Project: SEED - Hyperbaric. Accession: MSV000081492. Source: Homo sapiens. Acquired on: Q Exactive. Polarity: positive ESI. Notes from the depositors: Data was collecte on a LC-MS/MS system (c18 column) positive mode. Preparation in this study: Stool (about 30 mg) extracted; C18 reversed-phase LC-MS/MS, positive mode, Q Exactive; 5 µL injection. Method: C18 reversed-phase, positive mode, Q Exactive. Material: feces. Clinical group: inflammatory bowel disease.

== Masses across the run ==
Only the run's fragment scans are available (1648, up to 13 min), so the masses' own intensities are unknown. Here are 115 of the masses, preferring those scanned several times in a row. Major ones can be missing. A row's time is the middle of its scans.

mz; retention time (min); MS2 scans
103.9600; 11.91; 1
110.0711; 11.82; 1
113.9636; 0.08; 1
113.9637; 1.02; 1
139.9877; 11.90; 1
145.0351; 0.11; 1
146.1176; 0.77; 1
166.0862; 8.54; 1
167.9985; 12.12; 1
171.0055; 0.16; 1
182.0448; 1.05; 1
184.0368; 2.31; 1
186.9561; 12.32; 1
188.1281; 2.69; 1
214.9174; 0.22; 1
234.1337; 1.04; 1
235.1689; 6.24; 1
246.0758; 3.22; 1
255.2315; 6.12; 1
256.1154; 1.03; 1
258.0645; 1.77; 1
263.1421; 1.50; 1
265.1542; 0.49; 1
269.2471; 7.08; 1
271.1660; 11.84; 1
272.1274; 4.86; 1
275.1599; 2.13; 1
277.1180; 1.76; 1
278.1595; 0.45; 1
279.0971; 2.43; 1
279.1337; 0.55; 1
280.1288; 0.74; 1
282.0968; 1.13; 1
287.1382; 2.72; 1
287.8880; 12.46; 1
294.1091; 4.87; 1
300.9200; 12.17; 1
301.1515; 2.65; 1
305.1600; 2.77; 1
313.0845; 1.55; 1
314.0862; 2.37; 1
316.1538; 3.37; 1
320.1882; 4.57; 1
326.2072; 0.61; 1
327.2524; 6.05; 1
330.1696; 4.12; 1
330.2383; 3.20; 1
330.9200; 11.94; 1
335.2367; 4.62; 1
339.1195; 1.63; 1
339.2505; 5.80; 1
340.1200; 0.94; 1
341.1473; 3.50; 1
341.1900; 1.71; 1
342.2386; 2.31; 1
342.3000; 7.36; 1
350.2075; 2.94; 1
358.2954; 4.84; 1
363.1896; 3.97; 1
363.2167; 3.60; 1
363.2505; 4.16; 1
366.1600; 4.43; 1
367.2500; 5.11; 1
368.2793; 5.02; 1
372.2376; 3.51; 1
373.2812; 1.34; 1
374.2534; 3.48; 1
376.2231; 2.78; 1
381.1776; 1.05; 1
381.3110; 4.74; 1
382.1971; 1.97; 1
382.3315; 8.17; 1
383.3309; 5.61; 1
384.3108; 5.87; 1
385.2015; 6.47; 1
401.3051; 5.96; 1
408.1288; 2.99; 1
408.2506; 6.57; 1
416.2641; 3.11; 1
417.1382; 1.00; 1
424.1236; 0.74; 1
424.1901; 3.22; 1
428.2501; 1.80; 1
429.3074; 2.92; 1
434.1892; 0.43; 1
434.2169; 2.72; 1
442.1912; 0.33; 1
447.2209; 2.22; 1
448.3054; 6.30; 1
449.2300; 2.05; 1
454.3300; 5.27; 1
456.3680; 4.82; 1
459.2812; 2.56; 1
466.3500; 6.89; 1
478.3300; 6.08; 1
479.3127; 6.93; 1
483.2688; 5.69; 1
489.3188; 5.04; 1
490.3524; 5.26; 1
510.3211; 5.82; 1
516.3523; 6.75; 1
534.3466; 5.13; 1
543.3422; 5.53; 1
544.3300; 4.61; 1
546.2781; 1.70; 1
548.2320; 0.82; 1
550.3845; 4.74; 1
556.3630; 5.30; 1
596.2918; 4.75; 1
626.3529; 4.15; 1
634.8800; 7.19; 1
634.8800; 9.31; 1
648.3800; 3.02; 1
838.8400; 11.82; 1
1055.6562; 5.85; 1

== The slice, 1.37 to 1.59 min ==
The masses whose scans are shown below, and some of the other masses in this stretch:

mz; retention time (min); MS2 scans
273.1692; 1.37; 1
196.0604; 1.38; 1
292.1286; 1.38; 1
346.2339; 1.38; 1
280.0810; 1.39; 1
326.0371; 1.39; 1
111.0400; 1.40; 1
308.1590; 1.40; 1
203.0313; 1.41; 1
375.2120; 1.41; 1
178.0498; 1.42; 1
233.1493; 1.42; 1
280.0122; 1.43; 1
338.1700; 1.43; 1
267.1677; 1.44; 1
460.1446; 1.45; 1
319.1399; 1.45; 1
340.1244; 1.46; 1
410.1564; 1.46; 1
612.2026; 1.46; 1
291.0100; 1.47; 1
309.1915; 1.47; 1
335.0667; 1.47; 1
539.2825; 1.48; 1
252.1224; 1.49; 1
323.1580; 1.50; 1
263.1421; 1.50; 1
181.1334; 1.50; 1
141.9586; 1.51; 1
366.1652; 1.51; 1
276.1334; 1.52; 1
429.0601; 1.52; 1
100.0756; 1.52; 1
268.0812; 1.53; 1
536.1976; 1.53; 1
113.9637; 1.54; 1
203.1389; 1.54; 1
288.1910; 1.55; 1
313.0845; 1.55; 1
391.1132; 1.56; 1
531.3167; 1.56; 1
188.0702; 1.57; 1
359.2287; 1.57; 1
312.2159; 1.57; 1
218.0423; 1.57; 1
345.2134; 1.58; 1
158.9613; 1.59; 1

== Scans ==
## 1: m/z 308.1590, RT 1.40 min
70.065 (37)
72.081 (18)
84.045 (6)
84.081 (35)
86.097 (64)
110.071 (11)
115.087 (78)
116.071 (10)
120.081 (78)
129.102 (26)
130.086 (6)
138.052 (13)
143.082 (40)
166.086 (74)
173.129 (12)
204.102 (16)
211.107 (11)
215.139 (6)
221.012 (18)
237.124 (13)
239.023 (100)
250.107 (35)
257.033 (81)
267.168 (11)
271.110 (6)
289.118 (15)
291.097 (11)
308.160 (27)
Likely formula C15H21N3O4 ([M+H]+, ion C15H22N3O4+). Confidence 0.92.
Assigned peaks:
- m/z 70.065 C4H8N+
- m/z 72.081 C4H10N+
- m/z 84.045 C4H6NO+
- m/z 84.081 C5H10N+
- m/z 86.097 C5H12N+
- m/z 110.071 C5H8N3+
- m/z 115.087 C5H11N2O+
- m/z 116.071 C5H10NO2+
- m/z 120.081 C8H10N+
- m/z 129.102 C6H13N2O+
- m/z 130.086 C6H12NO2+
- m/z 143.082 C6H11N2O2+
- m/z 166.086 C9H12NO2+
- m/z 173.129 C8H17N2O2+
- m/z 204.102 C12H14NO2+
- m/z 215.139 C10H19N2O3+ (C5H3NO lost)
- m/z 237.124 C12H17N2O3+ (C3H5NO lost)
- m/z 250.107 C13H16NO4+ (C2H6N2 lost)
- m/z 308.160 C15H22N3O4+ (precursor)

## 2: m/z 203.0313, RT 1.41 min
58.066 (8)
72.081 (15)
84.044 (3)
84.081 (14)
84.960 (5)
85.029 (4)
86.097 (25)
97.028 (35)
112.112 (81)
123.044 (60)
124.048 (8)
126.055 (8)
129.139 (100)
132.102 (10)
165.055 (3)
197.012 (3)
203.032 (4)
Small ions: 126.055 C6H8NO2+, 123.044 C7H7O2+, 97.028 C5H5O2+.

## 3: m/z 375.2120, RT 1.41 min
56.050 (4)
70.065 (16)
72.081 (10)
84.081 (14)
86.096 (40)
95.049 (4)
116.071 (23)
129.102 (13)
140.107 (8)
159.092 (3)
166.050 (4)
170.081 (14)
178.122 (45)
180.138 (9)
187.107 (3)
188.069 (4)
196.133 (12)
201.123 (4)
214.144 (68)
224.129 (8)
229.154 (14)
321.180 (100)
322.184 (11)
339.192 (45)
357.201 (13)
Likely formula C17H30N2O7 ([M+H]+, ion C17H31N2O7+). Confidence 0.95. Class: Carboxylic acids and derivatives.
Assigned peaks:
- m/z 70.065 C4H8N+
- m/z 72.081 C4H10N+
- m/z 84.081 C5H10N+
- m/z 86.096 C5H12N+
- m/z 95.049 C6H7O+
- m/z 116.071 C5H10NO2+
- m/z 129.102 C6H13N2O+
- m/z 140.107 C8H14NO+
- m/z 166.050 C8H8NO3+
- m/z 170.081 C8H12NO3+
- m/z 178.122 C11H16NO+
- m/z 180.138 C11H18NO+
- m/z 196.133 C11H18NO2+
- m/z 214.144 C11H20NO3+
- m/z 224.129 C12H18NO3+
- m/z 229.154 C11H21N2O3+
- m/z 321.180 C17H25N2O4+ (3 H2O lost)
- m/z 339.192 C17H27N2O5+ (2 H2O lost)
- m/z 357.201 C17H29N2O6+ (H2O lost)

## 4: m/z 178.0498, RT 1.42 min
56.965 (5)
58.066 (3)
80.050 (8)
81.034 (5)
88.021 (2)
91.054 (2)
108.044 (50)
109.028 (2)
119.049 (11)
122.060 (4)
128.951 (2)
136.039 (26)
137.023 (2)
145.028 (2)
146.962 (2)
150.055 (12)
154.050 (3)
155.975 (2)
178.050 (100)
The ion is C9H8NO3+. Confidence 1.00.
Assigned peaks:
- m/z 80.050 C5H6N+ (C4H2O3 lost)
- m/z 81.034 C5H5O+ (C4H3NO2 lost)
- m/z 91.054 C7H7+ (C2HNO3 lost)
- m/z 108.044 C6H6NO+ (C3H2O2 lost)
- m/z 109.028 C6H5O2+ (C3H3NO lost)
- m/z 119.049 C8H7O+ (CHNO2 lost)
- m/z 122.060 C7H8NO+ (C2O2 lost)
- m/z 136.039 C7H6NO2+ (C2H2O lost)
- m/z 137.023 C7H5O3+ (C2H3N lost)
- m/z 150.055 C8H8NO2+ (CO lost)
- m/z 178.050 C9H8NO3+ (precursor)

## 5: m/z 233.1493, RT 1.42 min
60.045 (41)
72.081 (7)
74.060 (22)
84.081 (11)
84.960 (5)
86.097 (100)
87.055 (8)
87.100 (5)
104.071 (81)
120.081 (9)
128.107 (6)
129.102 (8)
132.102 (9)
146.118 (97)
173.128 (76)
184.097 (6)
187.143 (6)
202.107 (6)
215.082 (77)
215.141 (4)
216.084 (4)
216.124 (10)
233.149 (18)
Likely formula C10H20N2O4 ([M+H]+, ion C10H21N2O4+). Confidence 0.94. Class: Carboxylic acids and derivatives.
Assigned peaks:
- m/z 60.045 C2H6NO+
- m/z 72.081 C4H10N+
- m/z 74.060 C3H8NO+
- m/z 84.081 C5H10N+
- m/z 86.097 C5H12N+
- m/z 87.055 C3H7N2O+
- m/z 104.071 C4H10NO2+
- m/z 120.081 C8H10N+
- m/z 128.107 C7H14NO+
- m/z 129.102 C6H13N2O+
- m/z 132.102 C6H14NO2+
- m/z 146.118 C7H16NO2+ (C3H5NO2 lost)
- m/z 173.128 C8H17N2O2+ (C2H4O2 lost)
- m/z 184.097 C9H14NO3+
- m/z 187.143 C9H19N2O2+ (CH2O2 lost)
- m/z 202.107 C9H16NO4+ (CH5N lost)
- m/z 216.124 C10H18NO4+ (NH3 lost)
- m/z 233.149 C10H21N2O4+ (precursor)
Chance of each structure for C10H20N2O4 [M+H]+:
- CCC(C)C(NC(=O)C(N)CO)C(=O)OC (in silico) (12%)
- none of these (88%)

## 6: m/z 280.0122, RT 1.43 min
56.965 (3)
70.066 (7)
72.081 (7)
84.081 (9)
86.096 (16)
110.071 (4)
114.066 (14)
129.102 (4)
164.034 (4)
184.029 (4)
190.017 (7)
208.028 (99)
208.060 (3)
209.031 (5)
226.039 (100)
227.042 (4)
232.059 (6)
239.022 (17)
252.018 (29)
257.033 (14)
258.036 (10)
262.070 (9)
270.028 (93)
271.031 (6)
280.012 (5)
Neutral losses: CO to 252.018. Small ions: 72.081 C4H10N+, 70.066 C4H8N+.

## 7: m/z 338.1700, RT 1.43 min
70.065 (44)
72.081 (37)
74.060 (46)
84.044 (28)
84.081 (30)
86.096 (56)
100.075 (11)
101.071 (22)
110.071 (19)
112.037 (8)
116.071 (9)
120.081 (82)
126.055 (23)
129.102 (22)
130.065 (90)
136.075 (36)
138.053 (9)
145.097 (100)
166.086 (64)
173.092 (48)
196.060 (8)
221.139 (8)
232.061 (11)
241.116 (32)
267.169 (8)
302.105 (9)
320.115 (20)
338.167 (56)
Small ions: 173.092 C7H13N2O3+, 145.097 C6H13N2O2+, 130.065 C9H8N+, 129.102 C6H13N2O+, 126.055 C6H8NO2+, 120.081 C8H10N+, 116.071 C5H10NO2+, 110.071 C5H8N3+, 101.071 C4H9N2O+, 86.096 C5H12N+, 84.081 C5H10N+, 84.044 C4H6NO+, 74.060 C3H8NO+, 72.081 C4H10N+, 70.065 C4H8N+. Ranked ion formulas (unconfirmed): C16H24N3O5+, score 0.18. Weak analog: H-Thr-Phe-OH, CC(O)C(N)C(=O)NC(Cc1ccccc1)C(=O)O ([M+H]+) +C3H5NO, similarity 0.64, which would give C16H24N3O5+.

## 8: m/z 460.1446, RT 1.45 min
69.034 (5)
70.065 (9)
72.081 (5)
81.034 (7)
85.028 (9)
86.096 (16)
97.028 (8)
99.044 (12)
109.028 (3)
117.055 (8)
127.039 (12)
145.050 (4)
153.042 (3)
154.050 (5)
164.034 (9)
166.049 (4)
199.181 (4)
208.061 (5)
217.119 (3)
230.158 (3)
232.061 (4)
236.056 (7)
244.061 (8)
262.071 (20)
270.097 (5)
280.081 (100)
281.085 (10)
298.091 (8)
The ion is C19H26NO12+. Confidence 0.99.
Assigned peaks:
- m/z 69.034 C4H5O+
- m/z 70.065 C4H8N+
- m/z 72.081 C4H10N+
- m/z 81.034 C5H5O+
- m/z 85.028 C4H5O2+
- m/z 86.096 C5H12N+
- m/z 97.028 C5H5O2+
- m/z 99.044 C5H7O2+
- m/z 117.055 C5H9O3+
- m/z 127.039 C6H7O3+
- m/z 154.050 C7H8NO3+
- m/z 164.034 C8H6NO3+
- m/z 166.049 C8H8NO3+
- m/z 208.061 C10H10NO4+
- m/z 236.056 C11H10NO5+
- m/z 244.061 C13H10NO4+
- m/z 262.071 C13H12NO5+
- m/z 270.097 C12H16NO6+
- m/z 280.081 C13H14NO6+
- m/z 298.091 C13H16NO7+

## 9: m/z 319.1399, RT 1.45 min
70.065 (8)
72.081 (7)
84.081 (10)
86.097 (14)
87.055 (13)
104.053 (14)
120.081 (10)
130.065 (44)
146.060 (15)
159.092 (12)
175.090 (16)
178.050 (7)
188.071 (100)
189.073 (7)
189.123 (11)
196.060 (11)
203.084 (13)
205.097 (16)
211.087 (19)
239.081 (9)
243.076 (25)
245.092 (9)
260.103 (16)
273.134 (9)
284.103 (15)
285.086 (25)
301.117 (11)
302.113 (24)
Likely Asn-Trp, NC(=O)CC(N)C(=O)NC(Cc1c[nH]c2ccccc12)C(=O)O or a close isomer (C15H18N4O4, [M+H]+). Confidence 0.72. Class: Carboxylic acids and derivatives.
Assigned peaks:
- m/z 70.065 C4H8N+
- m/z 72.081 C4H10N+
- m/z 84.081 C5H10N+
- m/z 86.097 C5H12N+
- m/z 87.055 C3H7N2O+
- m/z 120.081 C8H10N+
- m/z 130.065 C9H8N+
- m/z 146.060 C9H8NO+
- m/z 159.092 C10H11N2+
- m/z 178.050 C9H8NO3+
- m/z 188.071 C11H10NO2+
- m/z 196.060 C9H10NO4+
- m/z 205.097 C11H13N2O2+
- m/z 211.087 C13H11N2O+
- m/z 239.081 C14H11N2O2+
- m/z 243.076 C13H11N2O3+ (C2H8N2O lost)
- m/z 245.092 C13H13N2O3+ (C2H6N2O lost)
- m/z 260.103 C13H14N3O3+ (C2H5NO lost)
- m/z 273.134 C14H17N4O2+ (CH2O2 lost)
- m/z 284.103 C15H14N3O3+ (H2O + NH3 lost)
- m/z 302.113 C15H16N3O4+ (NH3 lost)

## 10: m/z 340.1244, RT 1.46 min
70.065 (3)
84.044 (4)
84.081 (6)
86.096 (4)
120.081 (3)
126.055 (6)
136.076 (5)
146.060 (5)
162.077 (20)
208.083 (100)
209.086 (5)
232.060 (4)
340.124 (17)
Likely formula C13H17N5O6 ([M+H]+, ion C13H18N5O6+). Confidence 0.90.
Assigned peaks:
- m/z 84.044 C4H6NO+
- m/z 84.081 C5H10N+
- m/z 126.055 C6H8NO2+
- m/z 136.076 C8H10NO+
- m/z 146.060 C9H8NO+
- m/z 162.077 C7H8N5+
- m/z 208.083 C8H10N5O2+
- m/z 340.124 C13H18N5O6+ (precursor)
Chance of each structure for C13H17N5O6 [M+H]+:
- CC(Nc1ncnc2c1ncn2C1OC(CO)C(O)C1O)C(=O)O (in silico) (19%)
- none of these (81%)

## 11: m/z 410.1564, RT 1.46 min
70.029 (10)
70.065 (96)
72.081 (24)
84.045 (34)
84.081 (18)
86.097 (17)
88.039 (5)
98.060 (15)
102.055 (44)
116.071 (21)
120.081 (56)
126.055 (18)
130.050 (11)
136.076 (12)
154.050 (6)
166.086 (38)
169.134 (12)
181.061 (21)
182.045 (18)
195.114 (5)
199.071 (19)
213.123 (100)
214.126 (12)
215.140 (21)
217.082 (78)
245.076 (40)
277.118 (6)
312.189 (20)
Tentatively Asp-Glu-Phe, NC(CC(=O)O)C(=O)NC(CCC(=O)O)C(=O)NC(Cc1ccccc1)C(=O)O or a related isomer (C18H23N3O8, [M+H]+). Confidence 0.52.
Assigned peaks:
- m/z 70.029 C3H4NO+
- m/z 70.065 C4H8N+
- m/z 72.081 C4H10N+
- m/z 84.045 C4H6NO+
- m/z 84.081 C5H10N+
- m/z 86.097 C5H12N+
- m/z 88.039 C3H6NO2+
- m/z 98.060 C5H8NO+
- m/z 102.055 C4H8NO2+
- m/z 116.071 C5H10NO2+
- m/z 120.081 C8H10N+
- m/z 126.055 C6H8NO2+
- m/z 130.050 C5H8NO3+
- m/z 136.076 C8H10NO+
- m/z 154.050 C7H8NO3+
- m/z 166.086 C9H12NO2+
- m/z 169.134 C9H17N2O+
- m/z 181.061 C8H9N2O3+
- m/z 182.045 C8H8NO4+
- m/z 195.114 C10H15N2O2+
- m/z 199.071 C8H11N2O4+
- m/z 213.123 C10H17N2O3+
- m/z 215.140 C10H19N2O3+
- m/z 217.082 C8H13N2O5+
- m/z 245.076 C9H13N2O6+
- m/z 277.118 C14H17N2O4+
Chance of each structure for C18H23N3O8 [M+H]+:
- Asp-Glu-Phe, NC(CC(=O)O)C(=O)NC(CCC(=O)O)C(=O)NC(Cc1ccccc1)C(=O)O (38%)
- Glu-Asp-Phe, NC(CCC(=O)O)C(=O)NC(CC(=O)O)C(=O)NC(Cc1ccccc1)C(=O)O (12%)
- none of these (50%)

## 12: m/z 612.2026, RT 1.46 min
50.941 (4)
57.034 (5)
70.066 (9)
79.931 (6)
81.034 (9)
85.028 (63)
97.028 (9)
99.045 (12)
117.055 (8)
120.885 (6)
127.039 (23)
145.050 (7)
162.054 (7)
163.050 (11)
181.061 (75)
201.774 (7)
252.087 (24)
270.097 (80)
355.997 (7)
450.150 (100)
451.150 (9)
Likely formula C13H15NO7 ([2M+NH4]+, ion C26H34N3O14+). This ion alone may not settle the call. Confidence 0.72.
Assigned peaks:
- m/z 57.034 C3H5O+
- m/z 70.066 C4H8N+
- m/z 81.034 C5H5O+
- m/z 85.028 C4H5O2+
- m/z 97.028 C5H5O2+
- m/z 99.045 C5H7O2+
- m/z 117.055 C5H9O3+
- m/z 127.039 C6H7O3+
- m/z 145.050 C6H9O4+
- m/z 162.054 C9H8NO2+
- m/z 163.050 C8H7N2O2+
- m/z 181.061 C8H9N2O3+
- m/z 252.087 C12H14NO5+
- m/z 270.097 C12H16NO6+
- m/z 450.150 C20H24N3O9+
- m/z 451.150 C24H23N2O7+

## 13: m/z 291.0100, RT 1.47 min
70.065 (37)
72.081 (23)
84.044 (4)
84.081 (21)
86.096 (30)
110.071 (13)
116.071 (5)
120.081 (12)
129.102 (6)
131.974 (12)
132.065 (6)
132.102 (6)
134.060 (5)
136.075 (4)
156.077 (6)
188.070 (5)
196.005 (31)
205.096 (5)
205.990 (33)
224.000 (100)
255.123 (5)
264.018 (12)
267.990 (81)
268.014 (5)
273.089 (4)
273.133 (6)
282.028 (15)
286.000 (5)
Small ions: 86.096 C5H12N+, 84.081 C5H10N+, 72.081 C4H10N+, 70.065 C4H8N+.

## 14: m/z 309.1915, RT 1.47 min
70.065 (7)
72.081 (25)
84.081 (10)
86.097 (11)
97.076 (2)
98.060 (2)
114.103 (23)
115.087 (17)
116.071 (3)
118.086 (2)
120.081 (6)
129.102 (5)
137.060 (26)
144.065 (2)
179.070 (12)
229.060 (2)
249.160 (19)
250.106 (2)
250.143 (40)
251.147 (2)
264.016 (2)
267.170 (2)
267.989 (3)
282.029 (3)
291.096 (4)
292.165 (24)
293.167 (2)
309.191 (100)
Likely formula C15H24N4O3 ([M+H]+, ion C15H25N4O3+). Confidence 0.96.
Assigned peaks:
- m/z 70.065 C4H8N+
- m/z 72.081 C4H10N+
- m/z 84.081 C5H10N+
- m/z 86.097 C5H12N+
- m/z 97.076 C5H9N2+
- m/z 98.060 C5H8NO+
- m/z 114.103 C5H12N3+
- m/z 115.087 C5H11N2O+
- m/z 116.071 C5H10NO2+
- m/z 118.086 C5H12NO2+
- m/z 120.081 C8H10N+
- m/z 129.102 C6H13N2O+
- m/z 137.060 C8H9O2+
- m/z 144.065 C6H10NO3+
- m/z 179.070 C10H11O3+
- m/z 249.160 C14H21N2O2+ (CH4N2O lost)
- m/z 250.143 C14H20NO3+ (CH5N3 lost)
- m/z 267.170 C14H23N2O3+ (CH2N2 lost)
- m/z 292.165 C15H22N3O3+ (NH3 lost)
- m/z 309.191 C15H25N4O3+ (precursor)
Chance of each structure for C15H24N4O3 [M+H]+:
- COc1cc(CCC(=O)NCCCCNC(=N)N)ccc1O (in silico) (13%)
- COc1ccc(CCC(=O)NCCCCNC(=N)N)cc1O (in silico) (7%)
- none of these (80%)

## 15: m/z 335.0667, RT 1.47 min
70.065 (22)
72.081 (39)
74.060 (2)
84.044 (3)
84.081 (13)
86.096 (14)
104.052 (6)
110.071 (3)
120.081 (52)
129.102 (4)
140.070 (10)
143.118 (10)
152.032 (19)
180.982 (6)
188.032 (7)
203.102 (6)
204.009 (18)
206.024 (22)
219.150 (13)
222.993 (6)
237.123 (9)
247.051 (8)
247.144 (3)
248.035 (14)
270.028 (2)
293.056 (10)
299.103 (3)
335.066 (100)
Likely formula C13H16N2O5S ([M+Na]+, ion C13H16N2NaO5S+). Confidence 0.95.
Assigned peaks:
- m/z 70.065 C4H8N+
- m/z 72.081 C4H10N+
- m/z 74.060 C3H8NO+
- m/z 84.044 C4H6NO+
- m/z 84.081 C5H10N+
- m/z 86.096 C5H12N+
- m/z 104.052 C4H10NS+
- m/z 120.081 C8H10N+
- m/z 129.102 C6H13N2O+
- m/z 140.070 C7H10NO2+
- m/z 152.032 C5H7NNaO3+
- m/z 188.032 C8H7NNaO3+
- m/z 204.009 C8H7NNaO2S+
- m/z 206.024 C8H9NNaO2S+
- m/z 222.993 C9H5NO4S+•
- m/z 247.051 C10H12N2NaO2S+ (C3H4O3 lost)
- m/z 248.035 C10H11NNaO3S+ (C3H5NO2 lost)
- m/z 293.056 C11H14N2NaO4S+ (C2H2O lost)
- m/z 335.066 C13H16N2NaO5S+ (precursor)
Chance of each structure for C13H16N2O5S [M+Na]+:
- Acetaminophen mercapturate, CC(=O)Nc1ccc(O)c(SCC(NC(C)=O)C(=O)O)c1 (48%)
- none of these (52%)

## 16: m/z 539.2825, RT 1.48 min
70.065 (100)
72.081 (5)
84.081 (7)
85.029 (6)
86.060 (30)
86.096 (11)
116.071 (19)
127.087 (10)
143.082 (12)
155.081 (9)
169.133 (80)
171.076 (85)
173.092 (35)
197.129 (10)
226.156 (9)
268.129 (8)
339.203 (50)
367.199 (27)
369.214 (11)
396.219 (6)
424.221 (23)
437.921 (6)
Small ions: 173.092 C7H13N2O3+, 171.076 C7H11N2O3+, 169.133 C9H17N2O+, 155.081 C7H11N2O2+, 143.082 C6H11N2O2+, 127.087 C6H11N2O+, 116.071 C5H10NO2+, 86.096 C5H12N+, 86.060 C4H8NO+, 85.029 C4H5O2+, 84.081 C5H10N+, 72.081 C4H10N+, 70.065 C4H8N+.

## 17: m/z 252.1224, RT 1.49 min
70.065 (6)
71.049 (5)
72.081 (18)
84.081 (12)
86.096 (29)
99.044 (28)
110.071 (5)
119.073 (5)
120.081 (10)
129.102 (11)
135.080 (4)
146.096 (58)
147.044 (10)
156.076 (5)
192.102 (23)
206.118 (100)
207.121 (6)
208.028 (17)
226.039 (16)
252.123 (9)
Likely formula C13H17NO4 ([M+H]+, ion C13H18NO4+). Confidence 0.95. Class: Carboxylic acids and derivatives.
Assigned peaks:
- m/z 70.065 C4H8N+
- m/z 71.049 C4H7O+
- m/z 72.081 C4H10N+
- m/z 84.081 C5H10N+
- m/z 86.096 C5H12N+
- m/z 99.044 C5H7O2+
- m/z 120.081 C8H10N+
- m/z 135.080 C9H11O+
- m/z 146.096 C10H12N+
- m/z 147.044 C9H7O2+
- m/z 192.102 C11H14NO2+ (C2H4O2 lost)
- m/z 206.118 C12H16NO2+ (CH2O2 lost)
- m/z 252.123 C13H18NO4+ (precursor)

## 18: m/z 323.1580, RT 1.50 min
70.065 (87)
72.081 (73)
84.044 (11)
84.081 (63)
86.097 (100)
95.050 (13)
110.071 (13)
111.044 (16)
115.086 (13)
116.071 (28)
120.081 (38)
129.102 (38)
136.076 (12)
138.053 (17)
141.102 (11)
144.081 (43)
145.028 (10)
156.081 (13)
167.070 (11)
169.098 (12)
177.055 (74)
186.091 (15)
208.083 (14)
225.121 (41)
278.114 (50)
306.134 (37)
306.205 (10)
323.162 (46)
Small ions: 156.081 C11H10N+, 144.081 C10H10N+, 136.076 C8H10NO+, 129.102 C6H13N2O+, 120.081 C8H10N+, 116.071 C5H10NO2+, 115.086 C5H11N2O+, 111.044 C6H7O2+, 110.071 C5H8N3+, 95.050 C6H7O+, 86.097 C5H12N+, 84.081 C5H10N+, 84.044 C4H6NO+, 72.081 C4H10N+, 70.065 C4H8N+. Ranked ion formulas (unconfirmed): C14H24N2NaO5+, score 0.14.

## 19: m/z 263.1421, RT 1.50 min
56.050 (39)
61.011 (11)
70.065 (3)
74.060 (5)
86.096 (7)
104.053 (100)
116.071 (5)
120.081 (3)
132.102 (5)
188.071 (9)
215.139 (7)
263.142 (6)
Likely formula C11H22N2O3S ([M+H]+, ion C11H23N2O3S+). Confidence 0.98. Class: Carboxylic acids and derivatives.
Assigned peaks:
- m/z 56.050 C3H6N+
- m/z 61.011 C2H5S+
- m/z 74.060 C3H8NO+
- m/z 86.096 C5H12N+
- m/z 104.053 C4H10NS+
- m/z 116.071 C5H10NO2+
- m/z 132.102 C6H14NO2+
- m/z 215.139 C10H19N2O3+ (CH4S lost)
- m/z 263.142 C11H23N2O3S+ (precursor)

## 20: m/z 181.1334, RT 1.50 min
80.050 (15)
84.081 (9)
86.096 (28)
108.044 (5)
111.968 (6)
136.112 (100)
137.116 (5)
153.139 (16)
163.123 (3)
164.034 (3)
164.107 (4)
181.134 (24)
Likely formula C10H16N2O ([M+H]+, ion C10H17N2O+). Confidence 0.80.
Assigned peaks:
- m/z 80.050 C5H6N+
- m/z 84.081 C5H10N+ (C5H7NO lost)
- m/z 86.096 C5H12N+ (C5H5NO lost)
- m/z 108.044 C6H6NO+ (C4H11N lost)
- m/z 136.112 C9H14N+ (CH3NO lost)
- m/z 153.139 C9H17N2+ (CO lost)
- m/z 181.134 C10H17N2O+ (precursor)
Chance of each structure for C10H16N2O [M+H]+:
- NCCCCCn1cccc1C=O (in silico) (19%)
- none of these (81%)

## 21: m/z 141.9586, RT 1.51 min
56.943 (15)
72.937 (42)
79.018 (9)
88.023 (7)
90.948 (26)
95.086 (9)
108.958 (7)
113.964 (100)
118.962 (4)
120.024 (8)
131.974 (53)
Reads as inorganic or metal-containing ion. Confidence 0.80.

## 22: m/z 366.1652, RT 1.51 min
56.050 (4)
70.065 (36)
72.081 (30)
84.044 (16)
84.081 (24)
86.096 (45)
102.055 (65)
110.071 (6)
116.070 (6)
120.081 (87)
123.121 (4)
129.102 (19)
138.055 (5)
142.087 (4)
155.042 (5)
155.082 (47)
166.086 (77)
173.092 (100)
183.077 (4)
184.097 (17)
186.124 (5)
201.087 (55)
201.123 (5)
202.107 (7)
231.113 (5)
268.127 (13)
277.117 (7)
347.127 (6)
Tentatively Glu-Ala-Phe, CC(NC(=O)C(N)CCC(=O)O)C(=O)NC(Cc1ccccc1)C(=O)O or a related isomer (C17H23N3O6, [M+H]+). Confidence 0.52.
Assigned peaks:
- m/z 70.065 C4H8N+
- m/z 72.081 C4H10N+
- m/z 84.044 C4H6NO+
- m/z 84.081 C5H10N+
- m/z 86.096 C5H12N+
- m/z 102.055 C4H8NO2+
- m/z 110.071 C5H8N3+
- m/z 116.070 C5H10NO2+
- m/z 120.081 C8H10N+
- m/z 129.102 C6H13N2O+
- m/z 138.055 C7H8NO2+
- m/z 142.087 C7H12NO2+
- m/z 155.082 C7H11N2O2+
- m/z 166.086 C9H12NO2+
- m/z 173.092 C7H13N2O3+
- m/z 184.097 C9H14NO3+
- m/z 186.124 C8H16N3O2+
- m/z 201.087 C8H13N2O4+
- m/z 201.123 C9H17N2O3+
- m/z 202.107 C9H16NO4+
- m/z 231.113 C13H15N2O2+
Chance of each structure for C17H23N3O6 [M+H]+:
- Glu-Ala-Phe, CC(NC(=O)C(N)CCC(=O)O)C(=O)NC(Cc1ccccc1)C(=O)O (42%)
- none of these (58%)

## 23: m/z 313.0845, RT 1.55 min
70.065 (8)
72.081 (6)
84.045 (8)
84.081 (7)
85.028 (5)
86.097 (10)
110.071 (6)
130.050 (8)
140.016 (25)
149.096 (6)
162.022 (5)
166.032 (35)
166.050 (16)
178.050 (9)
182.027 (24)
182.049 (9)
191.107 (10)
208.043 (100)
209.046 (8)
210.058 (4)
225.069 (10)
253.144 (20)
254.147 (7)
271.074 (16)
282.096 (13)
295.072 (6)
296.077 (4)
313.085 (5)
Comes out with scan 15, and the two masses fit one molecule, C13H16N2O5S, as [M+Na]+ there and [M+H]+ here. Likely Acetaminophen mercapturate, CC(=O)Nc1ccc(O)c(SCC(NC(C)=O)C(=O)O)c1 (C13H16N2O5S, [M+H]+). Confidence 0.71. Class: Carboxylic acids and derivatives.
Assigned peaks:
- m/z 70.065 C4H8N+
- m/z 72.081 C4H10N+
- m/z 84.045 C4H6NO+
- m/z 84.081 C5H10N+
- m/z 85.028 C4H5O2+
- m/z 86.097 C5H12N+
- m/z 130.050 C5H8NO3+ (piece *CC(NC(C)=O)C(=O)O)
- m/z 140.016 C6H6NOS+
- m/z 149.096 C10H13O+
- m/z 162.022 C5H8NO3S+ (piece *SCC(NC(C)=O)C(=O)O)
- m/z 166.032 C8H8NOS+
- m/z 166.050 C8H8NO3+
- m/z 178.050 C9H8NO3+
- m/z 182.027 C8H8NO2S+ (piece *Sc1cc(NC(C)=O)ccc1O)
- m/z 191.107 C12H15O2+
- m/z 208.043 C10H10NO2S+
- m/z 210.058 C10H12NO2S+
- m/z 225.069 C10H13N2O2S+ (C3H4O3 lost)
- m/z 271.074 C11H15N2O4S+ (C2H2O lost)
- m/z 313.085 C13H17N2O5S+ (precursor)
Chance of each structure for C13H16N2O5S [M+H]+:
- Acetaminophen mercapturate, CC(=O)Nc1ccc(O)c(SCC(NC(C)=O)C(=O)O)c1 (71%)
- none of these (29%)

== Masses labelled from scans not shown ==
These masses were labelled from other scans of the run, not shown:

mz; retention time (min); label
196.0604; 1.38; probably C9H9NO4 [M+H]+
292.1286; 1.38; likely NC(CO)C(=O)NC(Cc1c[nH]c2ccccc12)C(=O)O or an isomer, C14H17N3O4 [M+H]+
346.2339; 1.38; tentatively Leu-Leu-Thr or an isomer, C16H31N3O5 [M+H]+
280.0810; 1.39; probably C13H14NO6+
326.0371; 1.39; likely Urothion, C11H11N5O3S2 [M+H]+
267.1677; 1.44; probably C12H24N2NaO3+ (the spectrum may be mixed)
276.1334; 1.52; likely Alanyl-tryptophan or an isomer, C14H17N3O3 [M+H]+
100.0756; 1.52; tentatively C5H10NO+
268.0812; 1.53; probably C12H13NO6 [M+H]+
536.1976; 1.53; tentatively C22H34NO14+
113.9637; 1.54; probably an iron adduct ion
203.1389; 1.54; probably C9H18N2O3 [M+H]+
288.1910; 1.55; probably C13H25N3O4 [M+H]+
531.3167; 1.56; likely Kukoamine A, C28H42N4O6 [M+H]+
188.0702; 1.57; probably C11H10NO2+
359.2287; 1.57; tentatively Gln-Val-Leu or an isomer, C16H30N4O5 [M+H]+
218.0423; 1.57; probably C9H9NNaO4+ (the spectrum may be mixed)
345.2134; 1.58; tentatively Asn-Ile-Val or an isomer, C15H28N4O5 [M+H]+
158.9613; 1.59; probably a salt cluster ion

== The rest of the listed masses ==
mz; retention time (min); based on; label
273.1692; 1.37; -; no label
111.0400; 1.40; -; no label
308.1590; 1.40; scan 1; probably C15H21N3O4 [M+H]+
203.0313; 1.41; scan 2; no label
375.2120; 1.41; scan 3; probably C17H30N2O7 [M+H]+
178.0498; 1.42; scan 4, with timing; probably [M+H-H2O]+ of the molecule that gives 196.0604 (C9H9NO4)
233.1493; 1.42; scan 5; probably C10H20N2O4 [M+H]+
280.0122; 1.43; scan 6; no label
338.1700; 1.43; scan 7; no label
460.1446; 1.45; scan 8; C19H26NO12+
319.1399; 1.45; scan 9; likely Asn-Trp or an isomer, C15H18N4O4 [M+H]+
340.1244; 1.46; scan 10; probably C13H17N5O6 [M+H]+
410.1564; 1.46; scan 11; tentatively Asp-Glu-Phe or an isomer, C18H23N3O8 [M+H]+
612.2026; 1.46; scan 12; probably C13H15NO7 [2M+NH4]+
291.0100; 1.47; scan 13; no label
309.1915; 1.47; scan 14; probably C15H24N4O3 [M+H]+
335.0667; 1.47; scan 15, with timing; probably [M+Na]+ of the molecule that gives 313.0845 (likely Acetaminophen mercapturate)
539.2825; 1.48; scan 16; no label
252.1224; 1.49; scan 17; probably C13H17NO4 [M+H]+
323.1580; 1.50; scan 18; no label
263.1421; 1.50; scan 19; probably C11H22N2O3S [M+H]+
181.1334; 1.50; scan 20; probably C10H16N2O [M+H]+
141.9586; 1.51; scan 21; probably an inorganic or metal-containing ion
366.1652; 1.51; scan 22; tentatively Glu-Ala-Phe or an isomer, C17H23N3O6 [M+H]+
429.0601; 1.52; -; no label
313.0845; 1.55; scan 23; likely Acetaminophen mercapturate, C13H16N2O5S [M+H]+
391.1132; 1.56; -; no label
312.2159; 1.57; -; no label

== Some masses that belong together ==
- At 1.38 min, 2 masses probably come from one molecule, C9H9NO4: 196.0604 [M+H]+ and 178.0498 [M+H-H2O]+.
- At 1.55 min, 2 masses probably come from one molecule, likely Acetaminophen mercapturate (C13H16N2O5S): 313.0845 [M+H]+ and 335.0667 [M+Na]+.